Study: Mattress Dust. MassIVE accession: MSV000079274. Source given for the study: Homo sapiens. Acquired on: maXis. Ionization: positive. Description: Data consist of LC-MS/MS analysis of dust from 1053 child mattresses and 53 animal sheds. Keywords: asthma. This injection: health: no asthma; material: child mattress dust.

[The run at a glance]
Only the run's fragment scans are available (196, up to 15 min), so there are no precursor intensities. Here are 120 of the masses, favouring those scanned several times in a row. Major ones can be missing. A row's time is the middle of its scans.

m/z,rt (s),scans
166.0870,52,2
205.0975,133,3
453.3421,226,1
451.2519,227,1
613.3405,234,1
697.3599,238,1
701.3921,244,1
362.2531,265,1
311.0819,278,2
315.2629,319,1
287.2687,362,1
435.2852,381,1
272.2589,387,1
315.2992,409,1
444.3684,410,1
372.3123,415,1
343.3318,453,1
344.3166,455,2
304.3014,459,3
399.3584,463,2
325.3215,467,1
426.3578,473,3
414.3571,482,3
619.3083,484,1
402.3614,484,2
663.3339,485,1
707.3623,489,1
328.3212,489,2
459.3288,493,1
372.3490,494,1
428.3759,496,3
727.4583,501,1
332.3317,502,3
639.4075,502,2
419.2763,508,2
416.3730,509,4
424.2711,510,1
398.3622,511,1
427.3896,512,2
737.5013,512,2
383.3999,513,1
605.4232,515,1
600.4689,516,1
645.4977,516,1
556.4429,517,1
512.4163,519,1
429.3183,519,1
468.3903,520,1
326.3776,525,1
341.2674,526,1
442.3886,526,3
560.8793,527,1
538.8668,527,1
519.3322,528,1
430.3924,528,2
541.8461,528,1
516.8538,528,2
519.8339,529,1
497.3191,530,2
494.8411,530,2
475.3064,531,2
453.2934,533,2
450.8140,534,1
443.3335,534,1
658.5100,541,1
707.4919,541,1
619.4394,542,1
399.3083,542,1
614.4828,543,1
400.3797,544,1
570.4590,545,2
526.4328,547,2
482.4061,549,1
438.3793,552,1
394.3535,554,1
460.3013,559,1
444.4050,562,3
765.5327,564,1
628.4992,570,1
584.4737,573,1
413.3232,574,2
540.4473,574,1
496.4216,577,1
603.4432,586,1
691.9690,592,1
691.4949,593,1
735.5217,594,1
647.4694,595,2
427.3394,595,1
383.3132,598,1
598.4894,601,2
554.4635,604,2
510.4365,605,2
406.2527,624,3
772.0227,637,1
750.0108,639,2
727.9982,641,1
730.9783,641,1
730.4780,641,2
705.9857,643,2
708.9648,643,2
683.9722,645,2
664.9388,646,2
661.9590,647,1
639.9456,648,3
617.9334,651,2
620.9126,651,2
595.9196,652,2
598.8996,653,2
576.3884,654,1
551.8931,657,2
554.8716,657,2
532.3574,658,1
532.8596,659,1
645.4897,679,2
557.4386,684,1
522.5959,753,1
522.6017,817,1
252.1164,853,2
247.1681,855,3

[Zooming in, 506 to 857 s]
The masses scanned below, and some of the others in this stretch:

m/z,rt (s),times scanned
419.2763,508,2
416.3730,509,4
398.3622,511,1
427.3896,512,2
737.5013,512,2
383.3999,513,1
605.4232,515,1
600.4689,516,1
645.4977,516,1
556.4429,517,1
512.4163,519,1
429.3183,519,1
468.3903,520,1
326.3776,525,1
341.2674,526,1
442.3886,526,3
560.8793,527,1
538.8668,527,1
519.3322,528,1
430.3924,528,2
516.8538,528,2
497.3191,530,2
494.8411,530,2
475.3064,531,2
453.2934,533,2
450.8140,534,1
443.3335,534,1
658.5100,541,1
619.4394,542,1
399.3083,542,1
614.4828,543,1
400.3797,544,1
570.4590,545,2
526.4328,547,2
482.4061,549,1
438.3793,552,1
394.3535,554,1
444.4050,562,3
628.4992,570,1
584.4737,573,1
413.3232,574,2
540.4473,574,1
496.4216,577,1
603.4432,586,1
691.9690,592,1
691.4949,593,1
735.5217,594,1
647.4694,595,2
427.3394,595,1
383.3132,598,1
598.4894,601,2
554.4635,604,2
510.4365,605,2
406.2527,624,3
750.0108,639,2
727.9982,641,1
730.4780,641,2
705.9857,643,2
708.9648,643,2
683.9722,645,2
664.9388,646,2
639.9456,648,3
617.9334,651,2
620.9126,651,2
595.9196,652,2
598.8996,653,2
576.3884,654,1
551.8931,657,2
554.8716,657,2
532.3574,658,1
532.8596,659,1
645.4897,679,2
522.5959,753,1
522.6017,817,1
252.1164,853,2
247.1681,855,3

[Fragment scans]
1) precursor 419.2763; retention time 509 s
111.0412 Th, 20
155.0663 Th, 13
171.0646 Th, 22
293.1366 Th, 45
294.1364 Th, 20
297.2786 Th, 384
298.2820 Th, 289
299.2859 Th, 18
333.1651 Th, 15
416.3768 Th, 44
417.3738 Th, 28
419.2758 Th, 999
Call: Ion formula probably C23H40NaO5+. Another ion of the same compound would help confirm this. Confidence 0.63.
Annotated peaks:
111.0412 = C4H8NaO2+
293.1366 = C14H22NaO5+
297.2786 = C19H37O2+
419.2758 = C23H40NaO5+ precursor

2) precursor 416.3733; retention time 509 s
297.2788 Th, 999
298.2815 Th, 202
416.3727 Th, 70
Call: Ion formula probably C24H50NO4+. Confidence 0.75.
Annotated peaks:
297.2788 = C19H37O2+
416.3727 = C24H50NO4+ precursor
Candidates for C24H50NO4 [M]+, with the chance of each:
CCCCCCCCCCCCCCCCC(=O)OCC[N+](C)(CCO)CCO (in silico) (11%)
not listed (89%)

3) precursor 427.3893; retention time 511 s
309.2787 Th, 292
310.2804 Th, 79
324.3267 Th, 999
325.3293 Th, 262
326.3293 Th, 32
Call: Tentatively carboxymethyl-dimethyl-[3-(octadecanoylamino)propyl]azanium, CCCCCCCCCCCCCCCCCC(=O)NCCC[N+](C)(C)CC(=O)[O-] or a related isomer (C25H50N2O3, [M+H]+). Confidence 0.67.
Annotated peaks:
309.2787 = C20H37O2+
324.3267 = C21H42NO+

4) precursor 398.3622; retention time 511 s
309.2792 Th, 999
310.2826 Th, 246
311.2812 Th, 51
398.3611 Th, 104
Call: Tentatively CCCCCCCCC=CCCCCCCCC(=O)OCC[N+](C)(C)CCO or a related isomer (C24H48NO3, [M]+). Confidence 0.58.
Annotated peaks:
309.2792 = C20H37O2+ (loss of C4H11NO)
398.3611 = C24H48NO3+ precursor

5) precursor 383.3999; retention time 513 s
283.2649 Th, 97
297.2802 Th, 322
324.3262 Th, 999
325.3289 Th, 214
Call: Tentatively trimethyl-[3-(octadecanoylamino)propyl]azanium, CCCCCCCCCCCCCCCCCC(=O)NCCC[N+](C)(C)C or a related isomer (C24H51N2O, [M]+). Confidence 0.51. Likely class: Fatty Acyls.
Annotated peaks:
324.3262 = C21H42NO+ (loss of C3H9N)
Candidates for C24H51N2O [M]+, with the chance of each:
trimethyl-[3-(octadecanoylamino)propyl]azanium, CCCCCCCCCCCCCCCCCC(=O)NCCC[N+](C)(C)C (42%)
trimethyl-[2-[methyl(octadecanoyl)amino]ethyl]azanium, CCCCCCCCCCCCCCCCCC(=O)N(C)CC[N+](C)(C)C (4%)
not listed (54%)

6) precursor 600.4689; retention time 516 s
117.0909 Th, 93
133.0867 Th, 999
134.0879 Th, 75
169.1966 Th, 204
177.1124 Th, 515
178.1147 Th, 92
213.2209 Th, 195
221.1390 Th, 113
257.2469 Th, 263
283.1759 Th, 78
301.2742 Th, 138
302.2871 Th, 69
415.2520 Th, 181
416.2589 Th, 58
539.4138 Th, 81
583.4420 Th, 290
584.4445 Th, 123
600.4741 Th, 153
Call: Tentatively Polidocanol, CCCCCCCCCCCCOCCOCCOCCOCCOCCOCCOCCOCCOCCO or a related isomer (C30H62O10, [M+NH4]+). Confidence 0.58. Likely class: Organooxygen compounds.
Annotated peaks:
117.0909 = C6H13O2+
169.1966 = C12H25+
213.2209 = C14H29O+
221.1390 = C10H21O5+
257.2469 = C16H33O2+
283.1759 = C12H27O7+
301.2742 = C18H37O3+
302.2871 = C21H36N+
415.2520 = C18H39O10+
539.4138 = C28H59O9+ (loss of C2H7NO)
583.4420 = C30H63O10+ (loss of NH3)
600.4741 = C30H66NO10+ precursor

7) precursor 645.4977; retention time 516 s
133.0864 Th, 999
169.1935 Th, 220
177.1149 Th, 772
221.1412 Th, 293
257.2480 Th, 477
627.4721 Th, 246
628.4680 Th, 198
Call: Neutral losses: NH3 to 628.4680. Small ions: 169.1935 C12H25+. Formula: undetermined. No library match.

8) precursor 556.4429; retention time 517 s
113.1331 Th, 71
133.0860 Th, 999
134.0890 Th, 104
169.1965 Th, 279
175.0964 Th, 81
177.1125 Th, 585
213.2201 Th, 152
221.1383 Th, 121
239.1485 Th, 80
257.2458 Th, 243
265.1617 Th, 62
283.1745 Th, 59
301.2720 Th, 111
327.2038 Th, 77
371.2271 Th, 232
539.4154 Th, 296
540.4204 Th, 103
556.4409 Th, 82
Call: Tentatively Octaethylene glycol monododecyl ether, CCCCCCCCCCCCOCCOCCOCCOCCOCCOCCOCCOCCO or a related isomer (C28H58O9, [M+NH4]+). Confidence 0.60. Likely class: Organooxygen compounds.
Annotated peaks:
113.1331 = C8H17+
169.1965 = C12H25+
175.0964 = C8H15O4+
213.2201 = C14H29O+
221.1383 = C10H21O5+
239.1485 = C10H23O6+
257.2458 = C16H33O2+
265.1617 = C12H25O6+
283.1745 = C12H27O7+
301.2720 = C18H37O3+
327.2038 = C14H31O8+
371.2271 = C16H35O9+
539.4154 = C28H59O9+ (loss of NH3)
556.4409 = C28H62NO9+ precursor

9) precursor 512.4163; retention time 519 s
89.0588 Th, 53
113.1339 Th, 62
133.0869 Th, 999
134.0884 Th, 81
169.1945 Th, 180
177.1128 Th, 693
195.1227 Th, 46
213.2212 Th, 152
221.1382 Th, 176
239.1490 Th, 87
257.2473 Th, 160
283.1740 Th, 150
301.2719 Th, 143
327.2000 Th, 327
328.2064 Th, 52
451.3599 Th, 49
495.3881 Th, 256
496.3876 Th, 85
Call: Tentatively Dodecylheptaglycol, CCCCCCCCCCCCOCCOCCOCCOCCOCCOCCOCCO or a related isomer (C26H54O8, [M+NH4]+). Confidence 0.64. Likely class: Organooxygen compounds.
Annotated peaks:
89.0588 = C4H9O2+
113.1339 = C8H17+
169.1945 = C12H25+
195.1227 = C8H19O5+
213.2212 = C14H29O+
221.1382 = C10H21O5+
239.1490 = C10H23O6+
257.2473 = C16H33O2+
283.1740 = C12H27O7+
327.2000 = C14H31O8+
451.3599 = C24H51O7+ (loss of C2H7NO)
495.3881 = C26H55O8+ (loss of NH3)
496.3876 = C25H54NO8+ (loss of CH4)

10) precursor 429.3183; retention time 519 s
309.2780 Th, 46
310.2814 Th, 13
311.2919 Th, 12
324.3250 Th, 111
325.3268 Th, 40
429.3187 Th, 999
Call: Composition C22H46NaO6+; not identified further. Another ion of the same compound would help confirm this.

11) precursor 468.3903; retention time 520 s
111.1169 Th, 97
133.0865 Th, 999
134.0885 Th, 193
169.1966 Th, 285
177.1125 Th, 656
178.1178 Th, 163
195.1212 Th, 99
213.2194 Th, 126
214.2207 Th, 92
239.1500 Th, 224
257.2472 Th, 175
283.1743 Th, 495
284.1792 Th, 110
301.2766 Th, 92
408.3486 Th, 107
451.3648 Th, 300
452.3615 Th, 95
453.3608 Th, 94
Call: Tentatively Hexaethylene glycol monododecyl ether, CCCCCCCCCCCCOCCOCCOCCOCCOCCOCCO or a related isomer (C24H50O7, [M+NH4]+). Confidence 0.53. Likely class: Organooxygen compounds.
Annotated peaks:
111.1169 = C8H15+
169.1966 = C12H25+
195.1212 = C8H19O5+
213.2194 = C14H29O+
239.1500 = C10H23O6+
257.2472 = C16H33O2+
283.1743 = C12H27O7+
451.3648 = C24H51O7+ (loss of NH3)
452.3615 = C23H50NO7+ (loss of CH4)

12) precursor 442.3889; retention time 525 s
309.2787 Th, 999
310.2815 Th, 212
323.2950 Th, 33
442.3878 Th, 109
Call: Ion formula probably C26H52NO4+. This scan alone may not settle the call. Confidence 0.87.
Annotated peaks:
309.2787 = C20H37O2+
442.3878 = C26H52NO4+ precursor

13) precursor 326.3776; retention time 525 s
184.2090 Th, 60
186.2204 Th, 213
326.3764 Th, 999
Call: Tentatively Didecyl-dimethylammonium, CCCCCCCCCC[N+](C)(C)CCCCCCCCCC or a related isomer (C22H48N, [M]+). Confidence 0.67. Likely class: Organonitrogen compounds. This scan alone may not settle the call.
Annotated peaks:
186.2204 = C12H28N+
326.3764 = C22H48N+ precursor

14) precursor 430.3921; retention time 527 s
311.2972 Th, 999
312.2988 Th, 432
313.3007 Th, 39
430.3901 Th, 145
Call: Tentatively bis(2-hydroxyethyl)-methyl-(2-octadecanoyloxyethyl)azanium, CCCCCCCCCCCCCCCCCC(=O)OCC[N+](C)(CCO)CCO or a related isomer (C25H52NO4, [M]+). Confidence 0.62.
Annotated peaks:
311.2972 = C20H39O2+
430.3901 = C25H52NO4+ precursor

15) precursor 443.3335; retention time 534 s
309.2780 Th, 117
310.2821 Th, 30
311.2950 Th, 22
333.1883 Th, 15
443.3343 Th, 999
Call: C23H48NaO6+; most likely C23H48O6 as [M+Na]+. No structure assigned. Another ion of the same compound would help confirm this. Confidence 0.77.
Annotated peaks:
311.2950 = C20H39O2+
443.3343 = C23H48NaO6+ precursor

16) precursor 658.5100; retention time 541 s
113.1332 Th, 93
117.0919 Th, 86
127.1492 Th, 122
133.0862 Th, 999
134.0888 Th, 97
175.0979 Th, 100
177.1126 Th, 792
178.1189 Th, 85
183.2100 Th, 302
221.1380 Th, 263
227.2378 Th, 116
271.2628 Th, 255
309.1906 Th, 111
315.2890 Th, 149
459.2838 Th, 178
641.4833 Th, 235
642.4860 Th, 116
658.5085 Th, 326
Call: Tentatively C13-Alcohol-10-ethoxylate, CCCCCCCCCCCCCOCCOCCOCCOCCOCCOCCOCCOCCOCCOCCO or a related isomer (C33H68O11, [M+NH4]+). Confidence 0.52.
Annotated peaks:
113.1332 = C8H17+
117.0919 = C6H13O2+
127.1492 = C9H19+
175.0979 = C8H15O4+
183.2100 = C13H27+
221.1380 = C10H21O5+
227.2378 = C15H31O+
271.2628 = C17H35O2+
309.1906 = C14H29O7+
315.2890 = C19H39O3+
459.2838 = C20H43O11+
641.4833 = C33H69O11+ (loss of NH3)
658.5085 = C33H72NO11+ precursor
Candidates for C33H68O11 [M+NH4]+, with the chance of each:
C13-Alcohol-10-ethoxylate, CCCCCCCCCCCCCOCCOCCOCCOCCOCCOCCOCCOCCOCCOCCO (41%)
CC(C)CCCCCCCCCCOCCOCCOCCOCCOCCOCCOCCOCCOCCOCCO (4%)
not listed (55%)

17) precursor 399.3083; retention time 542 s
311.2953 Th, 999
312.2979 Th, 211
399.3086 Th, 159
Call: Tentatively 2-[2-[2-(2-tridecan-7-yloxyethoxy)ethoxy]ethoxy]ethanol, CCCCCCC(CCCCCC)OCCOCCOCCOCCO or a related isomer (C21H44O5, [M+Na]+). Another ion of the same compound would help confirm this. Confidence 0.52.
Annotated peaks:
311.2953 = C20H39O2+
399.3086 = C21H44NaO5+ precursor

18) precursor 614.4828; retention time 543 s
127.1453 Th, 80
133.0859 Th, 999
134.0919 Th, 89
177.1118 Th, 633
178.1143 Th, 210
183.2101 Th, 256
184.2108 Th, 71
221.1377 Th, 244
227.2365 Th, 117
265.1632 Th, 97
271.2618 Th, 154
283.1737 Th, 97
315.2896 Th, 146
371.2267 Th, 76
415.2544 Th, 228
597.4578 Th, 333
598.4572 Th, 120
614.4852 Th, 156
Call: Tentatively CCCCCCCCCCCCCOCCOCCOCCOCCOCCOCCOCCOCCOCCO or a related isomer (C31H64O10, [M+NH4]+). Confidence 0.50. Likely class: Organooxygen compounds.
Annotated peaks:
183.2101 = C13H27+
221.1377 = C10H21O5+
227.2365 = C15H31O+
265.1632 = C12H25O6+
271.2618 = C17H35O2+
283.1737 = C12H27O7+
315.2896 = C19H39O3+
371.2267 = C16H35O9+
415.2544 = C18H39O10+
597.4578 = C31H65O10+ (loss of NH3)
598.4572 = C30H64NO10+ (loss of CH4)
614.4852 = C31H68NO10+ precursor
Candidates for C31H64O10 [M+NH4]+, with the chance of each:
CCCCCCCCCCCCCOCCOCCOCCOCCOCCOCCOCCOCCOCCO (37%)
CC(C)CCCCCCCCCCOCCOCCOCCOCCOCCOCCOCCOCCOCCO (6%)
CCCCCCCCCCC(C)COCCOCCOCCOCCOCCOCCOCCOCCOCCO (4%)
not listed (53%)

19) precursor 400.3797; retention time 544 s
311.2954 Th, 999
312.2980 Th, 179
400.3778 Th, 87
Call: Tentatively 2-hydroxyethyl-dimethyl-(2-octadecanoyloxyethyl)azanium, CCCCCCCCCCCCCCCCCC(=O)OCC[N+](C)(C)CCO or a related isomer (C24H50NO3, [M]+). Confidence 0.59.
Annotated peaks:
311.2954 = C20H39O2+ (loss of C4H11NO)
400.3778 = C24H50NO3+ precursor

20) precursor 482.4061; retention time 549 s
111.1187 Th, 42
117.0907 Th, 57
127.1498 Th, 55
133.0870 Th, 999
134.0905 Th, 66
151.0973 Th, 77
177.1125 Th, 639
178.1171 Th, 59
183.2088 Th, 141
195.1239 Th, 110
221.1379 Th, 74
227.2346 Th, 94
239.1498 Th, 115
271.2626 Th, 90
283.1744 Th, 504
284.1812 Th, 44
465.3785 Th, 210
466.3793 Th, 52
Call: C25H56NO7+; most likely C25H52O7 as [M+NH4]+. No structure assigned. Confidence 0.87. Likely class: Organooxygen compounds.
Annotated peaks:
117.0907 = C6H13O2+
127.1498 = C9H19+
151.0973 = C6H15O4+
183.2088 = C13H27+
195.1239 = C8H19O5+
227.2346 = C15H31O+
239.1498 = C10H23O6+
283.1744 = C12H27O7+
465.3785 = C25H53O7+ (loss of NH3)
Candidates for C25H52O7 [M+NH4]+, with the chance of each:
CCCCCCCCCCCCCOCCOCCOCCOCCOCCOCCO (24%)
CCCCCCCCCCCC(C)OCCOCCOCCOCCOCCOCCO (in silico) (8%)
not listed (68%)

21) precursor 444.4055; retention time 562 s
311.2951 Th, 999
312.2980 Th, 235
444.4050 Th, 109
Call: Ion formula probably C26H54NO4+. Confidence 0.68.
Annotated peaks:
311.2951 = C20H39O2+
444.4050 = C26H54NO4+ precursor
Candidates for C26H54NO4 [M]+, with the chance of each:
CCCCCCCCCCCCCCCCCC(=O)OCC[N+](C)(C)CCOCCO (in silico) (11%)
not listed (89%)

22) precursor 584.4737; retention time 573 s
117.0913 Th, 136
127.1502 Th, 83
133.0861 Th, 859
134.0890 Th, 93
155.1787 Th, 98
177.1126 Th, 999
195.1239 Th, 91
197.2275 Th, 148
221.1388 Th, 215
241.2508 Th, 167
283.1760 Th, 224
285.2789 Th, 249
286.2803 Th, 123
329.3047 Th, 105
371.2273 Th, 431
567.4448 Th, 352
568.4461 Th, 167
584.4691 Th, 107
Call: Tentatively CCCCCCCCCCCCCCOCCOCCOCCOCCOCCOCCOCCOCCO or a related isomer (C30H62O9, [M+NH4]+). Confidence 0.52.
Annotated peaks:
117.0913 = C6H13O2+
155.1787 = C11H23+
195.1239 = C8H19O5+
197.2275 = C14H29+
221.1388 = C10H21O5+
241.2508 = C16H33O+
283.1760 = C12H27O7+
285.2789 = C18H37O2+
371.2273 = C16H35O9+
567.4448 = C30H63O9+ (loss of NH3)
584.4691 = C30H66NO9+ precursor

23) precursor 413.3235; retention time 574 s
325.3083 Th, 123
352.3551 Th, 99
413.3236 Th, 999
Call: C22H46NaO5+; most likely C22H46O5 as [M+Na]+. No structure assigned. Another ion of the same compound would help confirm this. Confidence 0.86.
Annotated peaks:
325.3083 = C21H41O2+
413.3236 = C22H46NaO5+ precursor

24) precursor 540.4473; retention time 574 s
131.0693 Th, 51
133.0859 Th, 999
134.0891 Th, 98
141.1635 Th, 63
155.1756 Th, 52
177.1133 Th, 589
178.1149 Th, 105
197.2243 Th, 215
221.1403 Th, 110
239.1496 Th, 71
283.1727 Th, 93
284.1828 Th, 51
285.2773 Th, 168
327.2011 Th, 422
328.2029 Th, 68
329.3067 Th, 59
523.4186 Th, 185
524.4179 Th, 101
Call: C28H62NO8+; most likely C28H58O8 as [M+NH4]+. No structure assigned. Confidence 0.85. Likely class: Organooxygen compounds. This scan alone may not settle the call.
Annotated peaks:
131.0693 = C6H11O3+
141.1635 = C10H21+
197.2243 = C14H29+
239.1496 = C10H23O6+
283.1727 = C12H27O7+
284.1828 = C15H26NO4+
285.2773 = C18H37O2+
327.2011 = C14H31O8+
523.4186 = C28H59O8+ (loss of NH3)
524.4179 = C27H58NO8+ (loss of CH4)
Candidates for C28H58O8 [M+NH4]+, with the chance of each:
CCCCCCCCCCCCCCOCCOCCOCCOCCOCCOCCOCCO (36%)
not listed (64%)

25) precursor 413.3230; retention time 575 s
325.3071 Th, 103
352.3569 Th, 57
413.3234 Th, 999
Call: C22H46NaO5+; most likely C22H46O5 as [M+Na]+. No structure assigned. Another ion of the same compound would help confirm this. Confidence 0.84.
Annotated peaks:
325.3071 = C21H41O2+
413.3234 = C22H46NaO5+ precursor

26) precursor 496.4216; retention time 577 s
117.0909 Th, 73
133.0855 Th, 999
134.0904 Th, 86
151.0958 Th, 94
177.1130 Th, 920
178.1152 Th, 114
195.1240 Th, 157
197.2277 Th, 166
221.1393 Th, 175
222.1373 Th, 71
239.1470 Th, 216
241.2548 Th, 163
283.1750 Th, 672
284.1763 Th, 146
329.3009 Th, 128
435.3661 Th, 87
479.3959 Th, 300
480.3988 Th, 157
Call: C26H58NO7+; most likely C26H54O7 as [M+NH4]+. No structure assigned. Confidence 0.86. Likely class: Organooxygen compounds. This scan alone may not settle the call.
Annotated peaks:
117.0909 = C6H13O2+
151.0958 = C6H15O4+
195.1240 = C8H19O5+
197.2277 = C14H29+
239.1470 = C10H23O6+
241.2548 = C16H33O+
283.1750 = C12H27O7+
435.3661 = C24H51O6+ (loss of C2H7NO)
479.3959 = C26H55O7+ (loss of NH3)
Candidates for C26H54O7 [M+NH4]+, with the chance of each:
3,6,9,12,15,18-Hexaoxadotriacontan-1-ol, CCCCCCCCCCCCCCOCCOCCOCCOCCOCCOCCO (42%)
not listed (58%)

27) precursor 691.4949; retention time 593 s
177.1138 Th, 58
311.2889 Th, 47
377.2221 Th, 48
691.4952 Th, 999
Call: Ion formula probably C35H72NaO11+. This scan alone may not settle the call.

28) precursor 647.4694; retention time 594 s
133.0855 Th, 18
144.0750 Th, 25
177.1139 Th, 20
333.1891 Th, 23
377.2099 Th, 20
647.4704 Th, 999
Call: C33H68NaO10+; most likely C33H68O10 as [M+Na]+. No structure assigned. This scan alone may not settle the call. Confidence 0.71.
Annotated peaks:
377.2099 = C16H34NaO8+
647.4704 = C33H68NaO10+ precursor
Candidates for C33H68O10 [M+Na]+, with the chance of each:
CCCCCCCCCCCCCCCOCCOCCOCCOCCOCCOCCOCCOCCOCCO (15%)
CCCCCCCCCCCCOCC(C)OCC(C)OCC(C)OCCOCCOCCOCCOCCOCCO (6%)
CCCCCCCCCCCCCOCCOCCOCCOCCOCCOCCOCCOCCOCCOCC (5%)
not listed (74%)

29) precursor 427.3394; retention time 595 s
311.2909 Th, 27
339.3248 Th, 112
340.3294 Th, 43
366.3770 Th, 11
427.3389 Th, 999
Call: Tentatively 2-[2-[2-(2-pentadecoxyethoxy)ethoxy]ethoxy]ethanol, CCCCCCCCCCCCCCCOCCOCCOCCOCCO or a related isomer (C23H48O5, [M+Na]+). Another ion of the same compound would help confirm this. Confidence 0.59.
Annotated peaks:
311.2909 = C20H39O2+
339.3248 = C22H43O2+
427.3389 = C23H48NaO5+ precursor

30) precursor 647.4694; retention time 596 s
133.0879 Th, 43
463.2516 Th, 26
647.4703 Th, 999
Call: Ion formula probably C33H68NaO10+. This scan alone may not settle the call.

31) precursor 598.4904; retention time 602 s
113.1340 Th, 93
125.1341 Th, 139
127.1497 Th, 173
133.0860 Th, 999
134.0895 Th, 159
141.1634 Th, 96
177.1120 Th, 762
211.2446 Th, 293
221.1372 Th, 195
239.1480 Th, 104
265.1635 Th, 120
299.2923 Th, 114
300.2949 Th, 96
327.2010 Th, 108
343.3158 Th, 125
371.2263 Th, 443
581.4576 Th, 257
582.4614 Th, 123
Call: Tentatively CCCCCCCCCCCCCCCOCCOCCOCCOCCOCCOCCOCCOCCO or a related isomer (C31H64O9, [M+NH4]+). Confidence 0.51.
Annotated peaks:
113.1340 = C8H17+
125.1341 = C9H17+
127.1497 = C9H19+
141.1634 = C10H21+
239.1480 = C10H23O6+
265.1635 = C12H25O6+
299.2923 = C19H39O2+
327.2010 = C14H31O8+
371.2263 = C16H35O9+
581.4576 = C31H65O9+ (loss of NH3)
Candidates for C31H64O9 [M+NH4]+, with the chance of each:
CCCCCCCCCCCCCCCOCCOCCOCCOCCOCCOCCOCCOCCO (41%)
not listed (59%)

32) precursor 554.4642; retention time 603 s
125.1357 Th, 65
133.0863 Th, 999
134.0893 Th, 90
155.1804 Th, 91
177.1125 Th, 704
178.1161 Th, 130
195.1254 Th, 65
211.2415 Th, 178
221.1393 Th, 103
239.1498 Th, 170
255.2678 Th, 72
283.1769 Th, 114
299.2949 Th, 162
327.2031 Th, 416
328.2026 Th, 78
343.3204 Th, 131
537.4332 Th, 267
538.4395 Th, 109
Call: Tentatively CCCCCCCCCCCCCCCOCCOCCOCCOCCOCCOCCOCCO or a related isomer (C29H60O8, [M+NH4]+). Confidence 0.55. Likely class: Organooxygen compounds.
Annotated peaks:
155.1804 = C11H23+
211.2415 = C15H31+
239.1498 = C10H23O6+
255.2678 = C17H35O+
283.1769 = C12H27O7+
299.2949 = C19H39O2+
327.2031 = C14H31O8+
537.4332 = C29H61O8+ (loss of NH3)

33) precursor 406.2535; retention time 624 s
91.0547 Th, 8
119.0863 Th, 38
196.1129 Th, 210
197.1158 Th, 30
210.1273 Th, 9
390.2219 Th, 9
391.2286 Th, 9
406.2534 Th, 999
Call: [M+H]+ of C30H31N, probably diAMS, CC(C)(c1ccccc1)c1ccc(Nc2ccc(C(C)(C)c3ccccc3)cc2)cc1. Confidence 0.84. Likely class: Benzene and substituted derivatives.
Annotated peaks:
91.0547 = C7H7+
119.0863 = C9H11+ (*C(C)(C)c1ccccc1)
196.1129 = C14H14N+
210.1273 = C15H16N+ (*Nc1ccc(C(C)(C)c2ccccc2)cc1)
390.2219 = C29H28N+ (loss of CH4)
406.2534 = C30H32N+ precursor
Candidates for C30H31N [M+H]+, with the chance of each:
diAMS, CC(C)(c1ccccc1)c1ccc(Nc2ccc(C(C)(C)c3ccccc3)cc2)cc1 (84%)
not listed (16%)

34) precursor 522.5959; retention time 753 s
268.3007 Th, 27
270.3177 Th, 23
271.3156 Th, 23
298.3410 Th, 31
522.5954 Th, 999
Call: Ion formula probably C36H76N+.

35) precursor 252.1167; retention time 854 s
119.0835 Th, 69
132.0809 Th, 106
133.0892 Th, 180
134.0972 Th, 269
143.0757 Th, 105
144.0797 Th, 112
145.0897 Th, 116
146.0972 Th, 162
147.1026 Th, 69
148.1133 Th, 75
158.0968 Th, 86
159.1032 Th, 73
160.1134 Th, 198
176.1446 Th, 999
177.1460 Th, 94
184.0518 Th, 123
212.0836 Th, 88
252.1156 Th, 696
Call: Tentative formulas, best first: C12H18N3OS+, score 0.35. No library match.

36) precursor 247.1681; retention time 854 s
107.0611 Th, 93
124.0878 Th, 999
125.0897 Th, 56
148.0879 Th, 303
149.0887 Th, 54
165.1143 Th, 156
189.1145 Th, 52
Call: Ion formula probably C12H19N6+. Confidence 0.74.
Annotated peaks:
107.0611 = C6H7N2+
124.0878 = C6H10N3+
148.0879 = C8H10N3+ (loss of C4H9N3)
165.1143 = C8H13N4+ (loss of C4H6N2)
189.1145 = C10H13N4+ (loss of C2H6N2)

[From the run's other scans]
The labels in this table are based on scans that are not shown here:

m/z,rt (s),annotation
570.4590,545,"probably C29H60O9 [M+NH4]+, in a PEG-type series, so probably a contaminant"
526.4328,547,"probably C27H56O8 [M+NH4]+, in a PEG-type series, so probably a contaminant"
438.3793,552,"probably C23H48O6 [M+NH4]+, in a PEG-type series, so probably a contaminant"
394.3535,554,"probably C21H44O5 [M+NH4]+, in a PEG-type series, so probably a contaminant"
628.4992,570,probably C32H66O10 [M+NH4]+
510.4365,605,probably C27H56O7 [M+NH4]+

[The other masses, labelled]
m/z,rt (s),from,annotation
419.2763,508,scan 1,tentatively C23H40NaO5+
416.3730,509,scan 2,tentatively C24H50NO4+
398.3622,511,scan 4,"tentatively CCCCCCCCC=CCCCCCCCC(=O)OCC[N+](C)(C)CCO or an isomer, C24H48NO3 [M]+, usually a lab contaminant"
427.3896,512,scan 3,"tentatively carboxymethyl-dimethyl-[3-(octadecanoylamino)propyl]azanium or an isomer, C25H50N2O3 [M+H]+, usually a lab contaminant"
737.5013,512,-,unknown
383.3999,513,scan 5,"tentatively trimethyl-[3-(octadecanoylamino)propyl]azanium or an isomer, C24H51N2O [M]+"
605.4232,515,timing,"probably [M+Na]+ of the molecule that gives 600.4689 (tentatively Polidocanol or an isomer), usually a lab contaminant"
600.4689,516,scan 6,"tentatively Polidocanol or an isomer, C30H62O10 [M+NH4]+, usually a lab contaminant"
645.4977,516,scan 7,unknown
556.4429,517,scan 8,"tentatively Octaethylene glycol monododecyl ether or an isomer, C28H58O9 [M+NH4]+, usually a lab contaminant"
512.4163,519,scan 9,"tentatively Dodecylheptaglycol or an isomer, C26H54O8 [M+NH4]+, usually a lab contaminant"
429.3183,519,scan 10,probably C22H46NaO6+
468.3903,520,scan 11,"tentatively Hexaethylene glycol monododecyl ether or an isomer, C24H50O7 [M+NH4]+, usually a lab contaminant"
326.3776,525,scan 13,"tentatively Didecyl-dimethylammonium or an isomer, C22H48N [M]+, usually a lab contaminant"
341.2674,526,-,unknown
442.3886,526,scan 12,tentatively C26H52NO4+
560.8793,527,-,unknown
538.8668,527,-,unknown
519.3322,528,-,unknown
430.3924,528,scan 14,"tentatively bis(2-hydroxyethyl)-methyl-(2-octadecanoyloxyethyl)azanium or an isomer, C25H52NO4 [M]+, usually a lab contaminant"
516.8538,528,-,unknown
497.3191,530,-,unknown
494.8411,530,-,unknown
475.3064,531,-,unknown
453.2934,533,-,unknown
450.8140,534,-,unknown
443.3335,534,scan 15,probably C23H48O6 [M+Na]+
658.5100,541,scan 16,"tentatively C13-Alcohol-10-ethoxylate or an isomer, C33H68O11 [M+NH4]+, usually a lab contaminant"
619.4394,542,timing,"probably [M+Na]+ of the molecule that gives 614.4828 (tentatively CCCCCCCCCCCCCOCCOCCOCCOCCOCCOCCOCCOCCOCCO or an isomer), usually a lab contaminant"
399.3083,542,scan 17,"tentatively 2-[2-[2-(2-tridecan-7-yloxyethoxy)ethoxy]ethoxy]ethanol or an isomer, C21H44O5 [M+Na]+, usually a lab contaminant"
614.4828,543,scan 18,"tentatively CCCCCCCCCCCCCOCCOCCOCCOCCOCCOCCOCCOCCOCCO or an isomer, C31H64O10 [M+NH4]+, usually a lab contaminant"
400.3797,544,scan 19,"tentatively 2-hydroxyethyl-dimethyl-(2-octadecanoyloxyethyl)azanium or an isomer, C24H50NO3 [M]+, usually a lab contaminant"
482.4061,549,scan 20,"probably C25H52O7 [M+NH4]+, in a PEG-type series, so probably a contaminant"
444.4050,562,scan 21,tentatively C26H54NO4+
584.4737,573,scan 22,"tentatively CCCCCCCCCCCCCCOCCOCCOCCOCCOCCOCCOCCOCCO or an isomer, C30H62O9 [M+NH4]+, usually a lab contaminant"
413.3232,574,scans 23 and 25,probably C22H46O5 [M+Na]+
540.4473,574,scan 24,probably C28H58O8 [M+NH4]+
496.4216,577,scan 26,probably C26H54O7 [M+NH4]+
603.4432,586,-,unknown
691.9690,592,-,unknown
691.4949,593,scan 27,tentatively C35H72NaO11+
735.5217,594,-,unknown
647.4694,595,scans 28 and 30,probably C33H68O10 [M+Na]+
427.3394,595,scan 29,"tentatively 2-[2-[2-(2-pentadecoxyethoxy)ethoxy]ethoxy]ethanol or an isomer, C23H48O5 [M+Na]+, usually a lab contaminant"
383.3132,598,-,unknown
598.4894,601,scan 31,"tentatively CCCCCCCCCCCCCCCOCCOCCOCCOCCOCCOCCOCCOCCO or an isomer, C31H64O9 [M+NH4]+, usually a lab contaminant"
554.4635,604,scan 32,"tentatively CCCCCCCCCCCCCCCOCCOCCOCCOCCOCCOCCOCCO or an isomer, C29H60O8 [M+NH4]+, usually a lab contaminant"
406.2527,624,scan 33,"likely diAMS, C30H31N [M+H]+, usually a lab contaminant"
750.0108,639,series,"likely a PEG-type polymer or detergent, one of a series with steps of C2H4O"
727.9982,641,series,"likely a PEG-type polymer or detergent, one of a series with steps of C2H4O"
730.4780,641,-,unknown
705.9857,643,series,"likely a PEG-type polymer or detergent, one of a series with steps of C2H4O"
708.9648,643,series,"likely a PEG-type polymer or detergent, one of a series with steps of C2H4O"
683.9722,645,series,"likely a PEG-type polymer or detergent, one of a series with steps of C2H4O"
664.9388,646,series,"likely a PEG-type polymer or detergent, one of a series with steps of C2H4O"
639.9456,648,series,"likely a PEG-type polymer or detergent, one of a series with steps of C2H4O"
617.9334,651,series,"likely a PEG-type polymer or detergent, one of a series with steps of C2H4O"
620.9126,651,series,"likely a PEG-type polymer or detergent, one of a series with steps of C2H4O"
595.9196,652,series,"likely a PEG-type polymer or detergent, one of a series with steps of C2H4O"
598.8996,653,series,"likely a PEG-type polymer or detergent, one of a series with steps of C2H4O"
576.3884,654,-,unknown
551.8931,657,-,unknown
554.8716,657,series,"likely a PEG-type polymer or detergent, one of a series with steps of C2H4O"
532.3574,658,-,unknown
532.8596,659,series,"likely a PEG-type polymer or detergent, one of a series with steps of C2H4O"
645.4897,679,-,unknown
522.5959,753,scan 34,tentatively C36H76N+
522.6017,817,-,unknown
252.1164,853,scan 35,unknown
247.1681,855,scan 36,tentatively C12H19N6+

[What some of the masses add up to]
- At 516 s, 2 masses probably come from one molecule, tentatively Polidocanol or an isomer (C30H62O10), usually a lab contaminant: 600.4689 [M+NH4]+ and 605.4232 [M+Na]+.
- At 543 s, 2 masses probably come from one molecule, tentatively CCCCCCCCCCCCCOCCOCCOCCOCCOCCOCCOCCOCCOCCO or an isomer (C31H64O10), usually a lab contaminant: 614.4828 [M+NH4]+ and 619.4394 [M+Na]+.